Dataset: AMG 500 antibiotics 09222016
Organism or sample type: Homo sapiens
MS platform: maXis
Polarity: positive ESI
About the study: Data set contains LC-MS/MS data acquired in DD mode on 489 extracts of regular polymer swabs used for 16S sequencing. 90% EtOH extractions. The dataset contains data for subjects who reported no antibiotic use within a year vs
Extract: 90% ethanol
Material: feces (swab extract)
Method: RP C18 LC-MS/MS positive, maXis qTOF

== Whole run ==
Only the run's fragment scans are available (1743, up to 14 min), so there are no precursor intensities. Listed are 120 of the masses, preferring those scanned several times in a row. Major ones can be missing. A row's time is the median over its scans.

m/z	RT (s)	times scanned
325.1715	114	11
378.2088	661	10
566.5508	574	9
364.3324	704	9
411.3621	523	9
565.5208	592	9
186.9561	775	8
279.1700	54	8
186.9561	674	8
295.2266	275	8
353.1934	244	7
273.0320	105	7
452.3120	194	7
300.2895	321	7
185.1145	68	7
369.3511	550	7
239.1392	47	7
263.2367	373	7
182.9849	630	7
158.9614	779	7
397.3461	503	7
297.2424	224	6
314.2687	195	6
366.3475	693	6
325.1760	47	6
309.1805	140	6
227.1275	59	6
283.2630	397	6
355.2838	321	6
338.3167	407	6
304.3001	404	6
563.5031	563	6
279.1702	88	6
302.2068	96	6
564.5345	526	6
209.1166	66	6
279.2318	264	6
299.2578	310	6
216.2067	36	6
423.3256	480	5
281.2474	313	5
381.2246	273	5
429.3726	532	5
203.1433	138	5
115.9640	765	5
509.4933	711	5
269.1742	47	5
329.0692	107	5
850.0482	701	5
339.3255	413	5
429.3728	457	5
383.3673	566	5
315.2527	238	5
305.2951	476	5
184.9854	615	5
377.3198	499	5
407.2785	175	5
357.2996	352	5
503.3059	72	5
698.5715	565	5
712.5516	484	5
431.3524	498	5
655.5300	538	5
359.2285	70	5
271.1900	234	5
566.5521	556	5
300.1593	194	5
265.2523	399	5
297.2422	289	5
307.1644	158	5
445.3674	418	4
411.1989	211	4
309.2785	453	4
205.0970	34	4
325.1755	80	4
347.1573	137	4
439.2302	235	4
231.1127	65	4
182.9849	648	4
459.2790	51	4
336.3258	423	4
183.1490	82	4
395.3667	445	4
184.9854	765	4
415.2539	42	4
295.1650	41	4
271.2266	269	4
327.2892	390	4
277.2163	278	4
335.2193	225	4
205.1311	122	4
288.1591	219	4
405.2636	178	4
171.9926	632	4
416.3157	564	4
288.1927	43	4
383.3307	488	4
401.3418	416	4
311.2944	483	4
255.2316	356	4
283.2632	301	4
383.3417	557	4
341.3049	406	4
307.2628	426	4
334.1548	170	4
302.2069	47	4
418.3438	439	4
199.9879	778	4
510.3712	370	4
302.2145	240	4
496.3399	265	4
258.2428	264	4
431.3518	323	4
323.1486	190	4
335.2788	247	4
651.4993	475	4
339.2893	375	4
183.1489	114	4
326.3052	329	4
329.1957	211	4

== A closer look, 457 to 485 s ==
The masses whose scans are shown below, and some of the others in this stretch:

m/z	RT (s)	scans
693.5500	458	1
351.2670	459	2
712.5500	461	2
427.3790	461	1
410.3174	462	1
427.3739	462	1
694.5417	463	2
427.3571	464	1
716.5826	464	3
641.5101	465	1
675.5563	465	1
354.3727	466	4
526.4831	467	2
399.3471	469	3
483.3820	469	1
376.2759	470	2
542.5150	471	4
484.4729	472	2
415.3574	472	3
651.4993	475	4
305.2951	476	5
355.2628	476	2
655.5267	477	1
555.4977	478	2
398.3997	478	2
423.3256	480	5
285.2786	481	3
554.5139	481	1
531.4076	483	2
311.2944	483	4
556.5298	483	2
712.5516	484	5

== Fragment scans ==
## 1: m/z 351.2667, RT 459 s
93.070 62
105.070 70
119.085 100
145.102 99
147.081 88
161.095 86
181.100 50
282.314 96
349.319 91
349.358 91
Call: Best ion formula, uncertain: C25H35O+. A better scan would help confirm this.

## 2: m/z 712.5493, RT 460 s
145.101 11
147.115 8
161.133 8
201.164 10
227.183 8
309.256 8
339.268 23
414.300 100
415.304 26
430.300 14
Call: Tentatively CCCCCC=CCC=CCCCCCCCC(=O)OC1CCC2(C)C(CCC3C2CC(O)C2(C)C(C(C)CCC(=O)NCC(=O)O)CCC32)C1 or a related isomer (C44H73NO6, [M+H]+). Class: Steroids and steroid derivatives.
Possible structures for C44H73NO6 [M+H]+ (probability): CCCCCC=CCC=CCCCCCCCC(=O)OC1CCC2(C)C(CCC3C2CC(O)C2(C)C(C(C)CCC(=O)NCC(=O)O)CCC32)C1 0.39 | CCCCCC=CCC=CCCCCCCCC(=O)OC1CCC2(C)C(C1)CC(O)C1C2CCC2(C)C(C(C)CCC(=O)NCC(=O)O)CCC12 (in silico) 0.03 | something else 0.58
Peaks: 145.101 C11H13+ | 161.133 C12H17+ | 201.164 C15H21+ | 339.268 C24H35O+ | 414.300 C26H40NO3+

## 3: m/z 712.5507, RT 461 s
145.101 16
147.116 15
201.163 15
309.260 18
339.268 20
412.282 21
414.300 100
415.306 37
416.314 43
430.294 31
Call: Best ion formula, uncertain: C44H74NO6+.
Peaks: 145.101 C11H13+ | 147.116 C11H15+ | 201.163 C15H21+ | 339.268 C24H35O+ | 412.282 C23H40O6+• | 414.300 C26H40NO3+ | 415.306 C23H43O6+ | 430.294 C26H40NO4+

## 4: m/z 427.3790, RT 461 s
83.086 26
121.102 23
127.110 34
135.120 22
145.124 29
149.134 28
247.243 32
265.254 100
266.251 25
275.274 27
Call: By mass alone: 83.086 C6H11+. No confident formula. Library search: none.

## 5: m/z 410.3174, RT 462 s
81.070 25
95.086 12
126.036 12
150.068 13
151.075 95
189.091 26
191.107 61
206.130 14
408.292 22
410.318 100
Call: By mass alone: 95.086 C7H11+, 81.070 C6H9+. Ranked ion formulas (unconfirmed): C24H45NO2P+, score 0.10. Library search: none.

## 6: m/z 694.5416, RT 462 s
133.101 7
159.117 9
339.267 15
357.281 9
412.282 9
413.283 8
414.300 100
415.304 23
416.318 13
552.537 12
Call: Best ion formula, uncertain: C44H72NO5+. Another ion of the same compound would help confirm this.
Peaks: 133.101 C10H13+ | 159.117 C12H15+ | 339.267 C24H35O+ | 414.300 C26H40NO3+

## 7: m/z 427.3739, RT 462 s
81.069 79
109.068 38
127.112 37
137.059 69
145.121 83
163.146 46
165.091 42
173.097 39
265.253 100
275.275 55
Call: By mass alone: 127.112 C8H15O+, 81.069 C6H9+. No confident formula. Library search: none.

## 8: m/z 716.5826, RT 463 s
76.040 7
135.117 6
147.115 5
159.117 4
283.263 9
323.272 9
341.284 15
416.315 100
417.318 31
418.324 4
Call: Ion C44H78NO6+, likely [M+H]+ of C44H77NO6; structure open. Class: Steroids and steroid derivatives.
Possible structures for C44H77NO6 [M+H]+ (probability): CCCCCCC(O)CCCCCCCCCCC(=O)OC1CCC2(C)C(CCC3C2CCC2(C)C(C(C)CCC(=O)NCC(=O)O)CCC32)C1 (in silico) 0.17 | something else 0.83
Peaks: 76.040 C2H6NO2+ | 135.117 C10H15+ | 159.117 C12H15+ | 283.263 C18H35O2+ | 341.284 C24H37O+ | 416.315 C26H42NO3+

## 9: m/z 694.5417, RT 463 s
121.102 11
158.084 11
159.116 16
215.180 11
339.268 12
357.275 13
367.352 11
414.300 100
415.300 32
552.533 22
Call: By mass alone: 121.102 C9H13+. No confident formula. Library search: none.

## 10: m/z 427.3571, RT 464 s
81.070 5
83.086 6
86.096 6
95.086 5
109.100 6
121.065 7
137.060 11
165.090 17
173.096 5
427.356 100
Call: By mass alone: 86.096 C5H12N+, 83.086 C6H11+, 81.070 C6H9+. No confident formula. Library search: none.

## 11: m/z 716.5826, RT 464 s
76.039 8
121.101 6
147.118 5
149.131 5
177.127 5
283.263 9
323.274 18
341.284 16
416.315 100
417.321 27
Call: Ion C44H78NO6+, likely [M+H]+ of C44H77NO6; structure open. Class: Steroids and steroid derivatives.
Possible structures for C44H77NO6 [M+H]+ (probability): CCCCCCC(O)CCCCCCCCCCC(=O)OC1CCC2(C)C(CCC3C2CCC2(C)C(C(C)CCC(=O)NCC(=O)O)CCC32)C1 (in silico) 0.17 | something else 0.83
Peaks: 76.039 C2H6NO2+ | 121.101 C9H13+ | 177.127 C12H17O+ | 283.263 C18H35O2+ | 323.274 C24H35+ | 341.284 C24H37O+ | 416.315 C26H42NO3+

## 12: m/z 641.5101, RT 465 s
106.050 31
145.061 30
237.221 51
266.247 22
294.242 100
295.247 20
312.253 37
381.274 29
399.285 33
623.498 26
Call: Ion C36H69N2O7+, likely [M+H]+ of C36H68N2O7; structure open. Class: Carboxylic acids and derivatives.
Possible structures for C36H68N2O7 [M+H]+ (probability): Topostin D (D640), CCCCCCCCCCCCCC(CC(=O)NCC(=O)NC(CO)C(=O)O)OC(=O)CCCCCCCCCCCC(C)C 0.14 | CC(C)CCCCCCCCCCCC(=O)OC(CCCCCCCCCCC(C)C)CC(=O)NCC(=O)NC(CO)C(=O)O 0.14 | NAGlySer 15:0/16:0, CCCCCCCCCCCCCCC(=O)OC(CCCCCCCC)CCCCCCC(=O)NCC(=O)NC(CO)C(=O)O 0.04 | something else 0.68
Peaks: 106.050 C3H8NO3+ | 145.061 C5H9N2O3+ | 237.221 C16H29O+ | 266.247 C17H32NO+ | 294.242 C18H32NO2+ | 312.253 C18H34NO3+ | 381.274 C21H37N2O4+ | 399.285 C21H39N2O5+ | 623.498 C36H67N2O6+ (loss of H2O)

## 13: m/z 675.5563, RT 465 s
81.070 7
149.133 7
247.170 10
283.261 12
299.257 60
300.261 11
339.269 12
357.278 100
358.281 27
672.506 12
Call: Best ion formula, uncertain: C42H75O6+. A better scan would help confirm this.
Peaks: 81.070 C6H9+ | 149.133 C11H17+ | 247.170 C16H23O2+ | 299.257 C18H35O3+ | 339.269 C24H35O+ | 357.278 C24H37O2+

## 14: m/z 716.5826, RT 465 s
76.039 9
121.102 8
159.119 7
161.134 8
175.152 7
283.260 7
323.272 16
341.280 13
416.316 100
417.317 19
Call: Ion C44H78NO6+, likely [M+H]+ of C44H77NO6; structure open. Class: Steroids and steroid derivatives.
Possible structures for C44H77NO6 [M+H]+ (probability): CCCCCCC(O)CCCCCCCCCCC(=O)OC1CCC2(C)C(CCC3C2CCC2(C)C(C(C)CCC(=O)NCC(=O)O)CCC32)C1 (in silico) 0.17 | something else 0.83
Peaks: 76.039 C2H6NO2+ | 121.102 C9H13+ | 416.316 C26H42NO3+

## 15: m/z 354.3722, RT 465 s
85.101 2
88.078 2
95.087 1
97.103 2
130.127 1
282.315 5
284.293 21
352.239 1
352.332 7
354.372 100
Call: Ion C23H48NO+, likely [M+H]+ of C23H47NO; structure open.

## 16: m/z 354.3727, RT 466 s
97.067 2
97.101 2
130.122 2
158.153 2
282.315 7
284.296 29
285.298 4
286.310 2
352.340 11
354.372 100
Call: Ion C23H48NO+, likely [M+H]+ of C23H47NO; structure open.

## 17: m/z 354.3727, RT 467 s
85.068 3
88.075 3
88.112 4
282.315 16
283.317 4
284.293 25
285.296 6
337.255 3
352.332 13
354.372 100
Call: Ion C23H48NO+, likely [M+H]+ of C23H47NO; structure open.

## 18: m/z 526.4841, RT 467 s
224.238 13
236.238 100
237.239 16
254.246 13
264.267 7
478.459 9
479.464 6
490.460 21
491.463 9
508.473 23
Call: Ion formula C32H64NO4+; adduct and structure open.
Peaks: 224.238 C15H30N+ | 236.238 C16H30N+ | 490.460 C32H60NO2+ (loss of 2 H2O) | 508.473 C32H62NO3+ (loss of H2O)

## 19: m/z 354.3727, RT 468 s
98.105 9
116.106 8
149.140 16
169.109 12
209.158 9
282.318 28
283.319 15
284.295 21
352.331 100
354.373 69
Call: Ion formula C23H48NO+; adduct and structure open. A better scan would help confirm this.

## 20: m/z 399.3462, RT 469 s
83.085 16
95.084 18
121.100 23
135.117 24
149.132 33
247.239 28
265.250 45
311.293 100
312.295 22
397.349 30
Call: Ion C24H47O4+, likely [M+H]+ of C24H46O4; structure open.

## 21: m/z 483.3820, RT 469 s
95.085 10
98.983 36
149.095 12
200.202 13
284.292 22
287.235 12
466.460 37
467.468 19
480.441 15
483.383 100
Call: Best ion formula, uncertain: C32H51O3+. A better scan would help confirm this.

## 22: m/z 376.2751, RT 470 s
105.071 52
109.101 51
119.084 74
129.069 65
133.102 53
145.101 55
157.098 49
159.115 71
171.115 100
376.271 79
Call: By mass alone: 145.101 C11H13+, 129.069 C10H9+, 109.101 C8H13+. No confident formula. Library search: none.

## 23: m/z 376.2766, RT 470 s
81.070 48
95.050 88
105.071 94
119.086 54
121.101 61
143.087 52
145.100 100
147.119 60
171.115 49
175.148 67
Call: By mass alone: 121.101 C9H13+, 81.070 C6H9+. No confident formula. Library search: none.

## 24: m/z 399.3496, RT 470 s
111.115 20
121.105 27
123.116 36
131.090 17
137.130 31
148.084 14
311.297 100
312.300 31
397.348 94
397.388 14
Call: By mass alone: 123.116 C9H15+. No confident formula. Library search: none.

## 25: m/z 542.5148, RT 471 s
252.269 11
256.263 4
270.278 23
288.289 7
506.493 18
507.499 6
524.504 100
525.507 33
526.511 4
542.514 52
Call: Ion C33H68NO4+, likely [M+H]+ of C33H67NO4; structure open. Class: Sphingolipids.
Peaks: 252.269 C17H34N+ | 256.263 C16H34NO+ | 270.278 C17H36NO+ | 288.289 C17H38NO2+ | 506.493 C33H64NO2+ (loss of 2 H2O) | 524.504 C33H66NO3+ (loss of H2O) | 542.514 C33H68NO4+ (precursor)

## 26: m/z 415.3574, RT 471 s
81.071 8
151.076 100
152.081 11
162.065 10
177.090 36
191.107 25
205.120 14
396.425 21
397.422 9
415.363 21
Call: Best ion formula, uncertain: C28H47O2+. Class: Prenol lipids.
Possible structures for C28H46O2 [M+H]+ (probability): CC(=CCCC1(C)CCc2cc(O)c(C)c(C)c2O1)CCCC(C)CCCC(C)C 0.10 | CC(=CCCC(C)CCCC1(C)CCc2cc(O)c(C)c(C)c2O1)CCCC(C)C 0.08 | CC(C)=CCCC(C)CCCC(C)CCCC1(C)CCc2cc(O)c(C)c(C)c2O1 0.08 | dehydro-gamma-tocopherol, Cc1c(O)cc2c(c1C)OC(C)(CCCC(C)CCCC(C)CCCC(C)C)C=C2 0.07 | CC(=CCCC(C)CCCC1(C)CCc2c(C)c(O)cc(C)c2O1)CCCC(C)C 0.06 | something else 0.61
Peaks: 81.071 C6H9+ | 151.076 C9H11O2+ | 191.107 C12H15O2+

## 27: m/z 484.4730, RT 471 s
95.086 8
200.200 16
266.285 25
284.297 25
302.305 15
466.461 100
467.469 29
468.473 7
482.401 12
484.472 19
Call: Ion C30H62NO3+, likely [M+H]+ of C30H61NO3; structure open. Class: Sphingolipids.
Peaks: 95.086 C7H11+ | 200.200 C12H26NO+ | 302.305 C18H40NO2+ | 466.461 C30H60NO2+ (loss of H2O) | 484.472 C30H62NO3+ (precursor)

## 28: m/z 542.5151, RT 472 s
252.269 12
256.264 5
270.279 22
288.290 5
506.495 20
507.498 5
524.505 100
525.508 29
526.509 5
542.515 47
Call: Ion C33H68NO4+, likely [M+H]+ of C33H67NO4; structure open. Class: Sphingolipids.
Peaks: 252.269 C17H34N+ | 256.264 C16H34NO+ | 270.279 C17H36NO+ | 288.290 C17H38NO2+ | 506.495 C33H64NO2+ (loss of 2 H2O) | 524.505 C33H66NO3+ (loss of H2O) | 542.515 C33H68NO4+ (precursor)

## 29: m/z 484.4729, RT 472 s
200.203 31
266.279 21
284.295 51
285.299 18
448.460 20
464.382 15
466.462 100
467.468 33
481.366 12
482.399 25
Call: Ion C30H62NO3+, likely [M+H]+ of C30H61NO3; structure open. Class: Sphingolipids.
Peaks: 284.295 C18H38NO+ | 466.462 C30H60NO2+ (loss of H2O)

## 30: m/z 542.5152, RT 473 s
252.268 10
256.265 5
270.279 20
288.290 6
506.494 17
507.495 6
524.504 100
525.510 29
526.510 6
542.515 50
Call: Ion C33H68NO4+, likely [M+H]+ of C33H67NO4; structure open. Class: Sphingolipids.
Peaks: 252.268 C17H34N+ | 270.279 C17H36NO+ | 288.290 C17H38NO2+ | 506.494 C33H64NO2+ (loss of 2 H2O) | 524.504 C33H66NO3+ (loss of H2O) | 542.515 C33H68NO4+ (precursor)

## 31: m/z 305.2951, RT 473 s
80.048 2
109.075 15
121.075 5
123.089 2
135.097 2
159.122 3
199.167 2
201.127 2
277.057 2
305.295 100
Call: Best ion formula, uncertain: C20H37N2+.

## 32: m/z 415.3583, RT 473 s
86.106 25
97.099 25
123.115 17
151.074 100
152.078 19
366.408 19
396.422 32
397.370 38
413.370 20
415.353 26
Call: Best ion formula, uncertain: C28H47O2+. A better scan would help confirm this.

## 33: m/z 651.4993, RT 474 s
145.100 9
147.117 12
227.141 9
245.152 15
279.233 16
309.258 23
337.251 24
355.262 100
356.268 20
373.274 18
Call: By mass alone: 147.117 C11H15+. No confident formula. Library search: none.

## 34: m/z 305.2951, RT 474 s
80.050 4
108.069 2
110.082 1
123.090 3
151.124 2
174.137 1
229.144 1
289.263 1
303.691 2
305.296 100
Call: Best ion formula, uncertain: C20H37N2+.

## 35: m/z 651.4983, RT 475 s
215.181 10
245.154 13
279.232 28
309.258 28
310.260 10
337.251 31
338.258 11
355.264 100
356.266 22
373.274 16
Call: No confident formula. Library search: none.

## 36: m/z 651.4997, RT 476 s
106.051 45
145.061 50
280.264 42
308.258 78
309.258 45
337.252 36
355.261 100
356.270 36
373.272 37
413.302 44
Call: By mass alone: 145.061 C5H9N2O3+. No confident formula. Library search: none.

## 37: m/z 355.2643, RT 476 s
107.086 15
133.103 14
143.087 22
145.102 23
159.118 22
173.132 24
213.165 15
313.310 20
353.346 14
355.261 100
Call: Best ion formula, uncertain: C24H35O2+. Possibly formed in the source.

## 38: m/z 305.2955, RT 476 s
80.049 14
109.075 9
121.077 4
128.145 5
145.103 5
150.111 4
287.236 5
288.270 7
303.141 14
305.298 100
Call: Precursor loses NH3 to 288.270. By mass alone: 80.049 C5H6N+. No confident formula. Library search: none.

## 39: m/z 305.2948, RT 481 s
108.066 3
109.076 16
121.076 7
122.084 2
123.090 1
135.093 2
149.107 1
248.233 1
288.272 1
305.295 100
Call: Ion C20H37N2+, likely [M+H]+ of C20H36N2; structure open. A better scan would help confirm this.
Possible structures for C20H36N2 [M+H]+ (probability): 77PPD, CC(C)CCC(C)Nc1ccc(NC(C)CCC(C)C)cc1 0.17 | 4-tetradecylbenzene-1,2-diamine, CCCCCCCCCCCCCCc1ccc(N)c(N)c1 0.03 | something else 0.80
Peaks: 109.076 C6H9N2+ | 121.076 C7H9N2+ | 122.084 C7H10N2+• | 149.107 C9H13N2+ | 305.295 C20H37N2+ (precursor)

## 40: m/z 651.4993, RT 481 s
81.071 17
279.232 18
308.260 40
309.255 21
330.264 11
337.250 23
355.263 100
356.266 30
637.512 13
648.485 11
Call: No confident formula. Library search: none.

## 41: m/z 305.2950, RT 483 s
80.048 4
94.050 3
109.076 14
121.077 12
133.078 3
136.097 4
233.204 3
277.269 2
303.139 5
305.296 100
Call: Ion C20H37N2+, likely [M+H]+ of C20H36N2; structure open.

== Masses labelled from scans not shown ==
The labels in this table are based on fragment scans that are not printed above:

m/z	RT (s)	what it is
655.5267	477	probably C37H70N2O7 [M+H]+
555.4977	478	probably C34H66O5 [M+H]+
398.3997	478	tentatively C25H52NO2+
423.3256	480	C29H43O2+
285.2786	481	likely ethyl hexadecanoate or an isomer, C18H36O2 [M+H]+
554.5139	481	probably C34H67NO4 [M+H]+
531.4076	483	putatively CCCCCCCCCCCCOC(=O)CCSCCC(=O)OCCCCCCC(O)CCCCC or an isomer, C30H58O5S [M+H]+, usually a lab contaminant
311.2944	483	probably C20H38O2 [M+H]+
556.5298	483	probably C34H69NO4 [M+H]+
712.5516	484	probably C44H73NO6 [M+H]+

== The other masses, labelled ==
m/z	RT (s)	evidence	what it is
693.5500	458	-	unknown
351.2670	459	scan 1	tentatively C25H35O+
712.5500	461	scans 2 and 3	tentatively CCCCCC=CCC=CCCCCCCCC(=O)OC1CCC2(C)C(CCC3C2CC(O)C2(C)C(C(C)CCC(=O)NCC(=O)O)CCC32)C1 or an isomer, C44H73NO6 [M+H]+
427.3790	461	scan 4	unknown
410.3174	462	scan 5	unknown
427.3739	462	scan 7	unknown
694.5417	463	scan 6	tentatively C44H72NO5+
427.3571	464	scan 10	unknown
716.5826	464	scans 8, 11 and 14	probably C44H77NO6 [M+H]+
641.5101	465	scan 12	probably C36H68N2O7 [M+H]+
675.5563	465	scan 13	tentatively C42H75O6+
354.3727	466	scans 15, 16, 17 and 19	probably C23H47NO [M+H]+
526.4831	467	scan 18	C32H64NO4+
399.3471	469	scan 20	probably C24H46O4 [M+H]+
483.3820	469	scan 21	tentatively C32H51O3+
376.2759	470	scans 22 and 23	unknown
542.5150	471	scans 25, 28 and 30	probably C33H67NO4 [M+H]+
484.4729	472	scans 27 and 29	probably C30H61NO3 [M+H]+
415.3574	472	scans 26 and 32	tentatively C28H47O2+
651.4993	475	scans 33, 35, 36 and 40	unknown
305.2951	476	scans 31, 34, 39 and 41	probably C20H36N2 [M+H]+
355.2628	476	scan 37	tentatively C24H35O2+